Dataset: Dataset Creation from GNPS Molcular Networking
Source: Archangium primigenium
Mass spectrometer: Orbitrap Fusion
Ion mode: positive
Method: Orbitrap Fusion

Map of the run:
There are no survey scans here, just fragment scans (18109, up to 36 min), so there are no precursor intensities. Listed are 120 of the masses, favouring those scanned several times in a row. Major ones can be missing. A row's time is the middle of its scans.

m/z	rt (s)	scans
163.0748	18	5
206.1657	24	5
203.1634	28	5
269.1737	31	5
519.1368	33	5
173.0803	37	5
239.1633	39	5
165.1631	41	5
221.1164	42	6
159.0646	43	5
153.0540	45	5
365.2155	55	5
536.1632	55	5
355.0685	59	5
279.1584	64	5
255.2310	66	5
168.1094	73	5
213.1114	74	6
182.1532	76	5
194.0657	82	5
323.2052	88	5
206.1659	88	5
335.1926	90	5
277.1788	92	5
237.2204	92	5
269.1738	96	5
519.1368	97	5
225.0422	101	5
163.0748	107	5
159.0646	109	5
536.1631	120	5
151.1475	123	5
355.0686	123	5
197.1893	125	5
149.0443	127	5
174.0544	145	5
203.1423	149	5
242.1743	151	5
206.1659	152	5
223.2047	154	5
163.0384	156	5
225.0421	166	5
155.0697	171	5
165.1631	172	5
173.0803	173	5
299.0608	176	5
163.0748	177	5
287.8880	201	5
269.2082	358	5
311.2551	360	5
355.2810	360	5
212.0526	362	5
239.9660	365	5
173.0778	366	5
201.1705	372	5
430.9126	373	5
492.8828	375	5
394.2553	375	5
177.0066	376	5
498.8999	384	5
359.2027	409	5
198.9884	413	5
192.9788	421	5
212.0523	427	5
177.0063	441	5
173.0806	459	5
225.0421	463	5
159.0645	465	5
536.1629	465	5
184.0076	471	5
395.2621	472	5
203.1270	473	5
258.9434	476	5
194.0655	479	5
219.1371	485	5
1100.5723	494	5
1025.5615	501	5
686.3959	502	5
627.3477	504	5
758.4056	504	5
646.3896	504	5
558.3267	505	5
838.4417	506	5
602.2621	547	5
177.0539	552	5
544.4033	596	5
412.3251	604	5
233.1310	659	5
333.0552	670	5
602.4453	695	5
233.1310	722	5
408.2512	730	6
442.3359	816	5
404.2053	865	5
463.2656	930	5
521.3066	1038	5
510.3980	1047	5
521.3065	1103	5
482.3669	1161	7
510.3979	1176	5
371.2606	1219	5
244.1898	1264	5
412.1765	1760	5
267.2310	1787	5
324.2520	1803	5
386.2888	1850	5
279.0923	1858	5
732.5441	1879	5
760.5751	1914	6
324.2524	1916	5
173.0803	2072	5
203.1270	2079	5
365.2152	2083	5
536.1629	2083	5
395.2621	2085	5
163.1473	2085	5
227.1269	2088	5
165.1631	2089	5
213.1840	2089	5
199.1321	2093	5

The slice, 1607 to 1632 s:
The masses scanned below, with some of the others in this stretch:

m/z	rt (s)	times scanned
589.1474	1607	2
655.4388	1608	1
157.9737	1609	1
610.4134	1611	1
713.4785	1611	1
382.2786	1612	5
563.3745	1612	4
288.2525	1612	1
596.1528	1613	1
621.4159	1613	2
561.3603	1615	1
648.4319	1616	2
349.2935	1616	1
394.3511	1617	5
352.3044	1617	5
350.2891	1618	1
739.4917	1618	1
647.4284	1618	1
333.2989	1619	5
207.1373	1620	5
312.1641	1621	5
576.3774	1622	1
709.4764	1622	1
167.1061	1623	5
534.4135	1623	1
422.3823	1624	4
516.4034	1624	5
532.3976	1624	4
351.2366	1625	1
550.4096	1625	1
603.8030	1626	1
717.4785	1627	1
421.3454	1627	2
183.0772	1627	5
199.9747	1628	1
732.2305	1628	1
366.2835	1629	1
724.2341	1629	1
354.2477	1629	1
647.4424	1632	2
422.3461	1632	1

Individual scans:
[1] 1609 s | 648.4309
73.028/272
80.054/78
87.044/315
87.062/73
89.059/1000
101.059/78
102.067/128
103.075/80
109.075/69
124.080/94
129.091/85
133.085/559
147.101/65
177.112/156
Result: Low-mass fragments fit 147.101 C7H15O3+, 129.091 C7H13O2+, 103.075 C5H11O2+, 101.059 C5H9O2+, 89.059 C4H9O2+, 87.044 C4H7O2+, 73.028 C3H5O2+. Candidate ion formulas, none certain: C33H62NO11+, score 0.09. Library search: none.

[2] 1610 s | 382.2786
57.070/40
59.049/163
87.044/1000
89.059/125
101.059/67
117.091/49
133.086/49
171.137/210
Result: Likely formula C18H36O7 ([M+NH4]+, ion C18H40NO7+).
Annotated peaks:
171.137 C10H19O2+
117.091 C6H13O2+
101.059 C5H9O2+
89.059 C4H9O2+
87.044 C4H7O2+
59.049 C3H7O+
57.070 C4H9+

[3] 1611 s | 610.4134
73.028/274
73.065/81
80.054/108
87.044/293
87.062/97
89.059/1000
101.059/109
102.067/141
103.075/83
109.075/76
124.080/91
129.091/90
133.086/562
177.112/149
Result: Candidate ion formulas, none certain: C30H60NO11+, score 0.53. Under C30H60NO11+: assigned ions: 177.112 C8H17O4+, 129.091 C7H13O2+, 103.075 C5H11O2+, 101.059 C5H9O2+, 89.059 C4H9O2+, 87.044 C4H7O2+, 73.065 C4H9O+, 73.028 C3H5O2+. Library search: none.

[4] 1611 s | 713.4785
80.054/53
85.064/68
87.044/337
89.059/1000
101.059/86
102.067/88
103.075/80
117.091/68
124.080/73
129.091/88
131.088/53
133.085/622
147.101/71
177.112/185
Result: Low-mass fragments fit 147.101 C7H15O3+, 129.091 C7H13O2+, 117.091 C6H13O2+, 103.075 C5H11O2+, 101.059 C5H9O2+, 89.059 C4H9O2+, 87.044 C4H7O2+, 85.064 C5H9O+. Candidate ion formulas, none certain: C37H70NaO11+, score 0.18. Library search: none.

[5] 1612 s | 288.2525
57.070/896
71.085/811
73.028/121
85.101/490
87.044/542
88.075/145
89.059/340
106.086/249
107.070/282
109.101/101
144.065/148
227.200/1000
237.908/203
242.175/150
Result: Likely formula C16H33NO3 ([M+H]+, ion C16H34NO3+).
Annotated peaks:
227.200 C14H27O2+ (loss of C2H7NO)
109.101 C8H13+
107.070 C4H11O3+
106.086 C4H12NO2+
88.075 C4H10NO+
87.044 C4H7O2+
85.101 C6H13+
73.028 C3H5O2+
71.085 C5H11+
57.070 C4H9+

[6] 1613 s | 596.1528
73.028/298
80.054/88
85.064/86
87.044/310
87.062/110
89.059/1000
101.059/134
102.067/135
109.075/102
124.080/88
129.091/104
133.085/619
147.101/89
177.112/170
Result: Low-mass fragments fit 147.101 C7H15O3+, 129.091 C7H13O2+, 101.059 C5H9O2+, 89.059 C4H9O2+, 87.044 C4H7O2+, 85.064 C5H9O+, 73.028 C3H5O2+. Candidate ion formulas, none certain: C33H26NO10+, score 0.46. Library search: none.

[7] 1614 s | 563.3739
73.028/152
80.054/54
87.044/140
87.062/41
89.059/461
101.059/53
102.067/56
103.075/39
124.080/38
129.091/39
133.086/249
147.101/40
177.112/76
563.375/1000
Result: Low-mass fragments fit 147.101 C7H15O3+, 129.091 C7H13O2+, 103.075 C5H11O2+, 101.059 C5H9O2+, 89.059 C4H9O2+, 87.044 C4H7O2+, 73.028 C3H5O2+. Candidate ion formulas, none certain: C27H56NaO10+, score 0.15. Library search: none.

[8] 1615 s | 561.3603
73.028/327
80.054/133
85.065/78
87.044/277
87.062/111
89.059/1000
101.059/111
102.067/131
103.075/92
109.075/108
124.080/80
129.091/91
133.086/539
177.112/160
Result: Low-mass fragments fit 129.091 C7H13O2+, 103.075 C5H11O2+, 101.059 C5H9O2+, 89.059 C4H9O2+, 87.044 C4H7O2+, 85.065 C5H9O+, 73.028 C3H5O2+. Candidate ion formulas, none certain: C29H53O10+, score 0.27. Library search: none.

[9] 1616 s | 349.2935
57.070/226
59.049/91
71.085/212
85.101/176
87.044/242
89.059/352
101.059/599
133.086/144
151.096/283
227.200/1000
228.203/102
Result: Tentative composition C19H41O5+. Likely class: Organooxygen compounds.
Annotated peaks:
151.096 C6H15O4+
101.059 C5H9O2+
87.044 C4H7O2+
85.101 C6H13+
71.085 C5H11+
59.049 C3H7O+
57.070 C4H9+

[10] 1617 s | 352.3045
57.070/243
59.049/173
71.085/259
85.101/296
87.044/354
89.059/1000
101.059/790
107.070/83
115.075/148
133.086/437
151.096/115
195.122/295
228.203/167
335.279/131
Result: [M+NH4]+ of C18H38O5; a weak lead is 2-[2-[2-(2-decoxyethoxy)ethoxy]ethoxy]ethanol, CCCCCCCCCCOCCOCCOCCOCCO or something close to it. Likely class: Organooxygen compounds.
Annotated peaks:
335.279 C18H39O5+ (loss of NH3)
195.122 C8H19O5+
151.096 C6H15O4+
115.075 C6H11O2+
107.070 C4H11O3+
101.059 C5H9O2+
87.044 C4H7O2+
85.101 C6H13+
71.085 C5H11+
59.049 C3H7O+
57.070 C4H9+

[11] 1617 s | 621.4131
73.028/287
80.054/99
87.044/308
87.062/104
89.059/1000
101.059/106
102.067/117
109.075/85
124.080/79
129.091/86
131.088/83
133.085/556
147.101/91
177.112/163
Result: Low-mass fragments fit 147.101 C7H15O3+, 129.091 C7H13O2+, 101.059 C5H9O2+, 89.059 C4H9O2+, 87.044 C4H7O2+, 73.028 C3H5O2+. No formula scored well. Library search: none.

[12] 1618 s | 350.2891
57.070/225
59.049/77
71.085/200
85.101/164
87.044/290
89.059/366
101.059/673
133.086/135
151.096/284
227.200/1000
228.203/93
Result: Likely formula C18H36O5 ([M+NH4]+, ion C18H40NO5+).
Chance of each structure for C18H36O5 [M+NH4]+:
2-[2-(2-hydroxyethoxy)ethoxy]ethyl dodecanoate, CCCCCCCCCCCC(=O)OCCOCCOCCO: 0.23
other: 0.77
Annotated peaks:
151.096 C6H15O4+
101.059 C5H9O2+
87.044 C4H7O2+
85.101 C6H13+
71.085 C5H11+
59.049 C3H7O+
57.070 C4H9+

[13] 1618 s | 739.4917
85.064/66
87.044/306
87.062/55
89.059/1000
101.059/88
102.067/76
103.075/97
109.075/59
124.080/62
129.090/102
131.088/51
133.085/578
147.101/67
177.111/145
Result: Low-mass fragments fit 147.101 C7H15O3+, 129.090 C7H13O2+, 103.075 C5H11O2+, 101.059 C5H9O2+, 89.059 C4H9O2+, 87.044 C4H7O2+, 85.064 C5H9O+. No formula scored well. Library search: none.

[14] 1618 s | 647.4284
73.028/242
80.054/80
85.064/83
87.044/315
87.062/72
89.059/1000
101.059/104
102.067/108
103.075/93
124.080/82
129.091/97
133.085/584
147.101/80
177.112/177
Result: Low-mass fragments fit 147.101 C7H15O3+, 129.091 C7H13O2+, 103.075 C5H11O2+, 101.059 C5H9O2+, 89.059 C4H9O2+, 87.044 C4H7O2+, 85.064 C5H9O+, 73.028 C3H5O2+. No formula scored well. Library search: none.

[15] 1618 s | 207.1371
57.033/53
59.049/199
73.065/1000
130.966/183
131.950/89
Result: Tentative composition C13H19O2+.
Annotated peaks:
73.065 C4H9O+
59.049 C3H7O+
57.033 C3H5O+

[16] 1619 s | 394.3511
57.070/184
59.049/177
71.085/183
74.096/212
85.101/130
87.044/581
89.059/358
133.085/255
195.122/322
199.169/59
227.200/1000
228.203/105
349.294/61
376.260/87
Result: Tentative composition C21H48NO5+.
Annotated peaks:
349.294 C19H41O5+ (loss of C2H7N)
199.169 C12H23O2+
195.122 C8H19O5+
87.044 C4H7O2+
85.101 C6H13+
71.085 C5H11+
59.049 C3H7O+
57.070 C4H9+

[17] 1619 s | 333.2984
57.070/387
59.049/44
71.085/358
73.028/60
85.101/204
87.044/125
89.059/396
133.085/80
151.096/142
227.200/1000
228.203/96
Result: Ion formula C19H41O4+; adduct and structure open. Likely class: Organooxygen compounds.
Annotated peaks:
151.096 C6H15O4+
87.044 C4H7O2+
85.101 C6H13+
73.028 C3H5O2+
71.085 C5H11+
59.049 C3H7O+
57.070 C4H9+

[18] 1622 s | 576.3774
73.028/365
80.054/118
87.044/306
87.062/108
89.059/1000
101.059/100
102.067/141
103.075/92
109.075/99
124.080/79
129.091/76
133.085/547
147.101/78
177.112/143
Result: Low-mass fragments fit 147.101 C7H15O3+, 129.091 C7H13O2+, 103.075 C5H11O2+, 101.059 C5H9O2+, 89.059 C4H9O2+, 87.044 C4H7O2+, 73.028 C3H5O2+. No formula scored well. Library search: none.

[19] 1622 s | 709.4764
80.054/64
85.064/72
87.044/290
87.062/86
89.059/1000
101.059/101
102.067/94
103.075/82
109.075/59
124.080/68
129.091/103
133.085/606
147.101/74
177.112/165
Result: Low-mass fragments fit 147.101 C7H15O3+, 129.091 C7H13O2+, 103.075 C5H11O2+, 101.059 C5H9O2+, 89.059 C4H9O2+, 87.044 C4H7O2+, 85.064 C5H9O+. No formula scored well. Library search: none.

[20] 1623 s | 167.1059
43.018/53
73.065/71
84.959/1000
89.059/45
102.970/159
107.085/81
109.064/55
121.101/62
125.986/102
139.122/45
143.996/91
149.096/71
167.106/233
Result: Tentative composition C10H15O2+. Some main peaks are unassigned, so the spectrum may be mixed.

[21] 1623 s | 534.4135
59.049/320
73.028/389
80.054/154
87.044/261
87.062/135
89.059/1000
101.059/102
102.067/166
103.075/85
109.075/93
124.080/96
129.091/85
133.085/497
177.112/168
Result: Tentative composition C32H56NO5+.
Annotated peaks:
129.091 C7H13O2+
103.075 C5H11O2+
101.059 C5H9O2+
87.044 C4H7O2+
73.028 C3H5O2+
59.049 C3H7O+

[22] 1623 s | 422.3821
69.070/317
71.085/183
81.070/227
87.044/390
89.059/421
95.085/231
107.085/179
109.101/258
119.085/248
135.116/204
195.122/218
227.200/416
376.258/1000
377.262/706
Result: Tentative composition C23H52NO5+.
Chance of each structure for C23H48O5 [M+NH4]+:
2-[2-[2-(2-pentadecoxyethoxy)ethoxy]ethoxy]ethanol, CCCCCCCCCCCCCCCOCCOCCOCCOCCO: 0.11
other: 0.89
Annotated peaks:
227.200 C14H27O2+
195.122 C8H19O5+
135.116 C10H15+
119.085 C9H11+
109.101 C8H13+
107.085 C8H11+
95.085 C7H11+
87.044 C4H7O2+
81.070 C6H9+
71.085 C5H11+
69.070 C5H9+

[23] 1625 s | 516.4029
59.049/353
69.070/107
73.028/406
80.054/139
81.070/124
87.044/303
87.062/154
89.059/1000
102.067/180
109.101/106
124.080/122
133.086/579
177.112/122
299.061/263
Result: Tentative composition C32H54NO4+.
Annotated peaks:
109.101 C8H13+
87.044 C4H7O2+
81.070 C6H9+
73.028 C3H5O2+
69.070 C5H9+
59.049 C3H7O+

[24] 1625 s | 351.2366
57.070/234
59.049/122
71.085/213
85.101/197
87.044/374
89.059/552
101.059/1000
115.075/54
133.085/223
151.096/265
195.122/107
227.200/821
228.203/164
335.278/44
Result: Likely formula C17H34O7 ([M+H]+, ion C17H35O7+).
Annotated peaks:
227.200 C14H27O2+
195.122 C8H19O5+
151.096 C6H15O4+
115.075 C6H11O2+
101.059 C5H9O2+
89.059 C4H9O2+
87.044 C4H7O2+
85.101 C6H13+
71.085 C5H11+
59.049 C3H7O+
57.070 C4H9+

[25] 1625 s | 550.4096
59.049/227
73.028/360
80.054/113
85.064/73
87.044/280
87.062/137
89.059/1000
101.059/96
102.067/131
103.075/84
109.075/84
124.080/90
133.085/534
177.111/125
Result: Low-mass fragments fit 103.075 C5H11O2+, 101.059 C5H9O2+, 89.059 C4H9O2+, 87.044 C4H7O2+, 85.064 C5H9O+, 73.028 C3H5O2+, 59.049 C3H7O+. No formula scored well. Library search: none.

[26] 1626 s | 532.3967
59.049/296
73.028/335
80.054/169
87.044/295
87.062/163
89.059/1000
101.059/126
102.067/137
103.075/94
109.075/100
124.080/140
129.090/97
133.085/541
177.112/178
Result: Low-mass fragments fit 129.090 C7H13O2+, 103.075 C5H11O2+, 101.059 C5H9O2+, 89.059 C4H9O2+, 87.044 C4H7O2+, 73.028 C3H5O2+, 59.049 C3H7O+. No formula scored well. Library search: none.

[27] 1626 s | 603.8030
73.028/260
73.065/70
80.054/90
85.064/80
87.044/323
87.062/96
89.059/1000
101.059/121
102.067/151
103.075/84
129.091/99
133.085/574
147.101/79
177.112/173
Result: Low-mass fragments fit 147.101 C7H15O3+, 129.091 C7H13O2+, 103.075 C5H11O2+, 101.059 C5H9O2+, 89.059 C4H9O2+, 87.044 C4H7O2+, 85.064 C5H9O+, 73.065 C4H9O+, 73.028 C3H5O2+. No formula scored well. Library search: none.

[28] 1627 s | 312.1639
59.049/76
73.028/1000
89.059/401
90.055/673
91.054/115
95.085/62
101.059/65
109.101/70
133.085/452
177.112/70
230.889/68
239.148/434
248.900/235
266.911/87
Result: Tentative composition C12H26NO8+.
Annotated peaks:
239.148 C10H23O6+ (loss of C2H3NO2)
177.112 C8H17O4+
109.101 C8H13+
101.059 C5H9O2+
95.085 C7H11+
91.054 C7H7+
89.059 C4H9O2+
73.028 C3H5O2+
59.049 C3H7O+

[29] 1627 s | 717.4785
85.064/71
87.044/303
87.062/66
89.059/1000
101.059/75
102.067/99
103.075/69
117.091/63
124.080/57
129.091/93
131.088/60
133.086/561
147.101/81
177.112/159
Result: Low-mass fragments fit 147.101 C7H15O3+, 129.091 C7H13O2+, 117.091 C6H13O2+, 103.075 C5H11O2+, 101.059 C5H9O2+, 89.059 C4H9O2+, 87.044 C4H7O2+, 85.064 C5H9O+. No formula scored well. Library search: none.

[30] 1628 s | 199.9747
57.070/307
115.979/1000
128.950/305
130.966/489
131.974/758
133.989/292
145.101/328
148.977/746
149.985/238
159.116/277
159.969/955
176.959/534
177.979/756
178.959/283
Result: Likely inorganic or metal-containing ion.

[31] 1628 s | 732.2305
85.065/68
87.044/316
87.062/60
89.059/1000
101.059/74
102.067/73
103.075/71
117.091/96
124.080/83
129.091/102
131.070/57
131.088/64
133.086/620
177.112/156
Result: Low-mass fragments fit 131.070 C6H11O3+, 129.091 C7H13O2+, 117.091 C6H13O2+, 103.075 C5H11O2+, 101.059 C5H9O2+, 89.059 C4H9O2+, 87.044 C4H7O2+, 85.065 C5H9O+. Candidate ion formulas, none certain: C31H42NO19+, score 0.24. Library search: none.

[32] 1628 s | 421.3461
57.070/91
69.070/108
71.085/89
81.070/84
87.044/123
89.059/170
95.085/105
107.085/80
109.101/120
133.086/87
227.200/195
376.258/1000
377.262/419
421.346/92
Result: Tentative composition C30H45O+. This ion alone may not settle the call. Some main peaks are unassigned, so the spectrum may be mixed.

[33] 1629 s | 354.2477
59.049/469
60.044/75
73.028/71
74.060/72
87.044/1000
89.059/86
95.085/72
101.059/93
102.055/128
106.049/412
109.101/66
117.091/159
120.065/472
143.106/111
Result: Tentative composition C16H36NO7+.
Annotated peaks:
143.106 C8H15O2+
117.091 C6H13O2+
109.101 C8H13+
101.059 C5H9O2+
95.085 C7H11+
89.059 C4H9O2+
87.044 C4H7O2+
73.028 C3H5O2+
59.049 C3H7O+

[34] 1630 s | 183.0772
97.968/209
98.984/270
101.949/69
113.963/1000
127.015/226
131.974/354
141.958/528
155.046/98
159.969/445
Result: Tentative composition C6H16O4P+. Some main peaks are unassigned, so the spectrum may be mixed.

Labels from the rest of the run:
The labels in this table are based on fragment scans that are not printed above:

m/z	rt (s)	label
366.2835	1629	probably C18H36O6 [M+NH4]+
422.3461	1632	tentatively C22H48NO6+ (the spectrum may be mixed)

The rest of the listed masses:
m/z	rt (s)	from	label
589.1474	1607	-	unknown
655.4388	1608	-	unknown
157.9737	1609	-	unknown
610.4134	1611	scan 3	unknown
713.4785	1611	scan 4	unknown
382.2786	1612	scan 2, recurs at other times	probably C18H36O7 [M+NH4]+ (perhaps background, or a peak's tail)
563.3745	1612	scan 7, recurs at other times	unknown (perhaps background, or a peak's tail)
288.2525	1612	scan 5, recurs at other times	probably C16H33NO3 [M+H]+ (perhaps background, or a peak's tail)
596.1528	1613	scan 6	unknown
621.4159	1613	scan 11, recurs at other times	unknown (perhaps background, or a peak's tail)
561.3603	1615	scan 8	unknown
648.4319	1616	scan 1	unknown
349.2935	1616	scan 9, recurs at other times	tentatively C19H41O5+ (perhaps background, or a peak's tail)
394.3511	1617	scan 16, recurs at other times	tentatively C21H48NO5+ (perhaps background, or a peak's tail)
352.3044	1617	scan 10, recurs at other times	tentatively 2-[2-[2-(2-decoxyethoxy)ethoxy]ethoxy]ethanol or an isomer, C18H38O5 [M+NH4]+, usually a lab contaminant (perhaps background, or a peak's tail)
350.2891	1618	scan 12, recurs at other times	probably C18H36O5 [M+NH4]+ (perhaps background, or a peak's tail)
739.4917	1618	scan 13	unknown
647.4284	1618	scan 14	unknown
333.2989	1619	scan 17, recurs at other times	C19H41O4+ (perhaps background, or a peak's tail)
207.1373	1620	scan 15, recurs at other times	tentatively C13H19O2+ (perhaps background, or a peak's tail)
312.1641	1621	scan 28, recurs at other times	tentatively C12H26NO8+ (perhaps background, or a peak's tail)
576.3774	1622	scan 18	unknown
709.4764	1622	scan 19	unknown
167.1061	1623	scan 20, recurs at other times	tentatively C10H15O2+ (the spectrum may be mixed) (perhaps background, or a peak's tail)
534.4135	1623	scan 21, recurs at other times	tentatively C32H56NO5+ (perhaps background, or a peak's tail)
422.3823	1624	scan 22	tentatively C23H52NO5+
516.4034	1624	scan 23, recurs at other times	tentatively C32H54NO4+ (perhaps background, or a peak's tail)
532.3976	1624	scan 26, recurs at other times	unknown (perhaps background, or a peak's tail)
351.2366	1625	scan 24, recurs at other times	probably C17H34O7 [M+H]+ (perhaps background, or a peak's tail)
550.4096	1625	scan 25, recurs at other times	unknown (perhaps background, or a peak's tail)
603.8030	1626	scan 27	unknown
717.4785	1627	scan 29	unknown
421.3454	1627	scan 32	tentatively C30H45O+ (the spectrum may be mixed)
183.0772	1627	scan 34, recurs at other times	tentatively C6H16O4P+ (the spectrum may be mixed) (perhaps background, or a peak's tail)
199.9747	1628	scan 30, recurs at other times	probably an inorganic or metal-containing ion (perhaps background, or a peak's tail)
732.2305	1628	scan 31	unknown
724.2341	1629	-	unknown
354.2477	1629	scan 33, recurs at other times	tentatively C16H36NO7+ (perhaps background, or a peak's tail)
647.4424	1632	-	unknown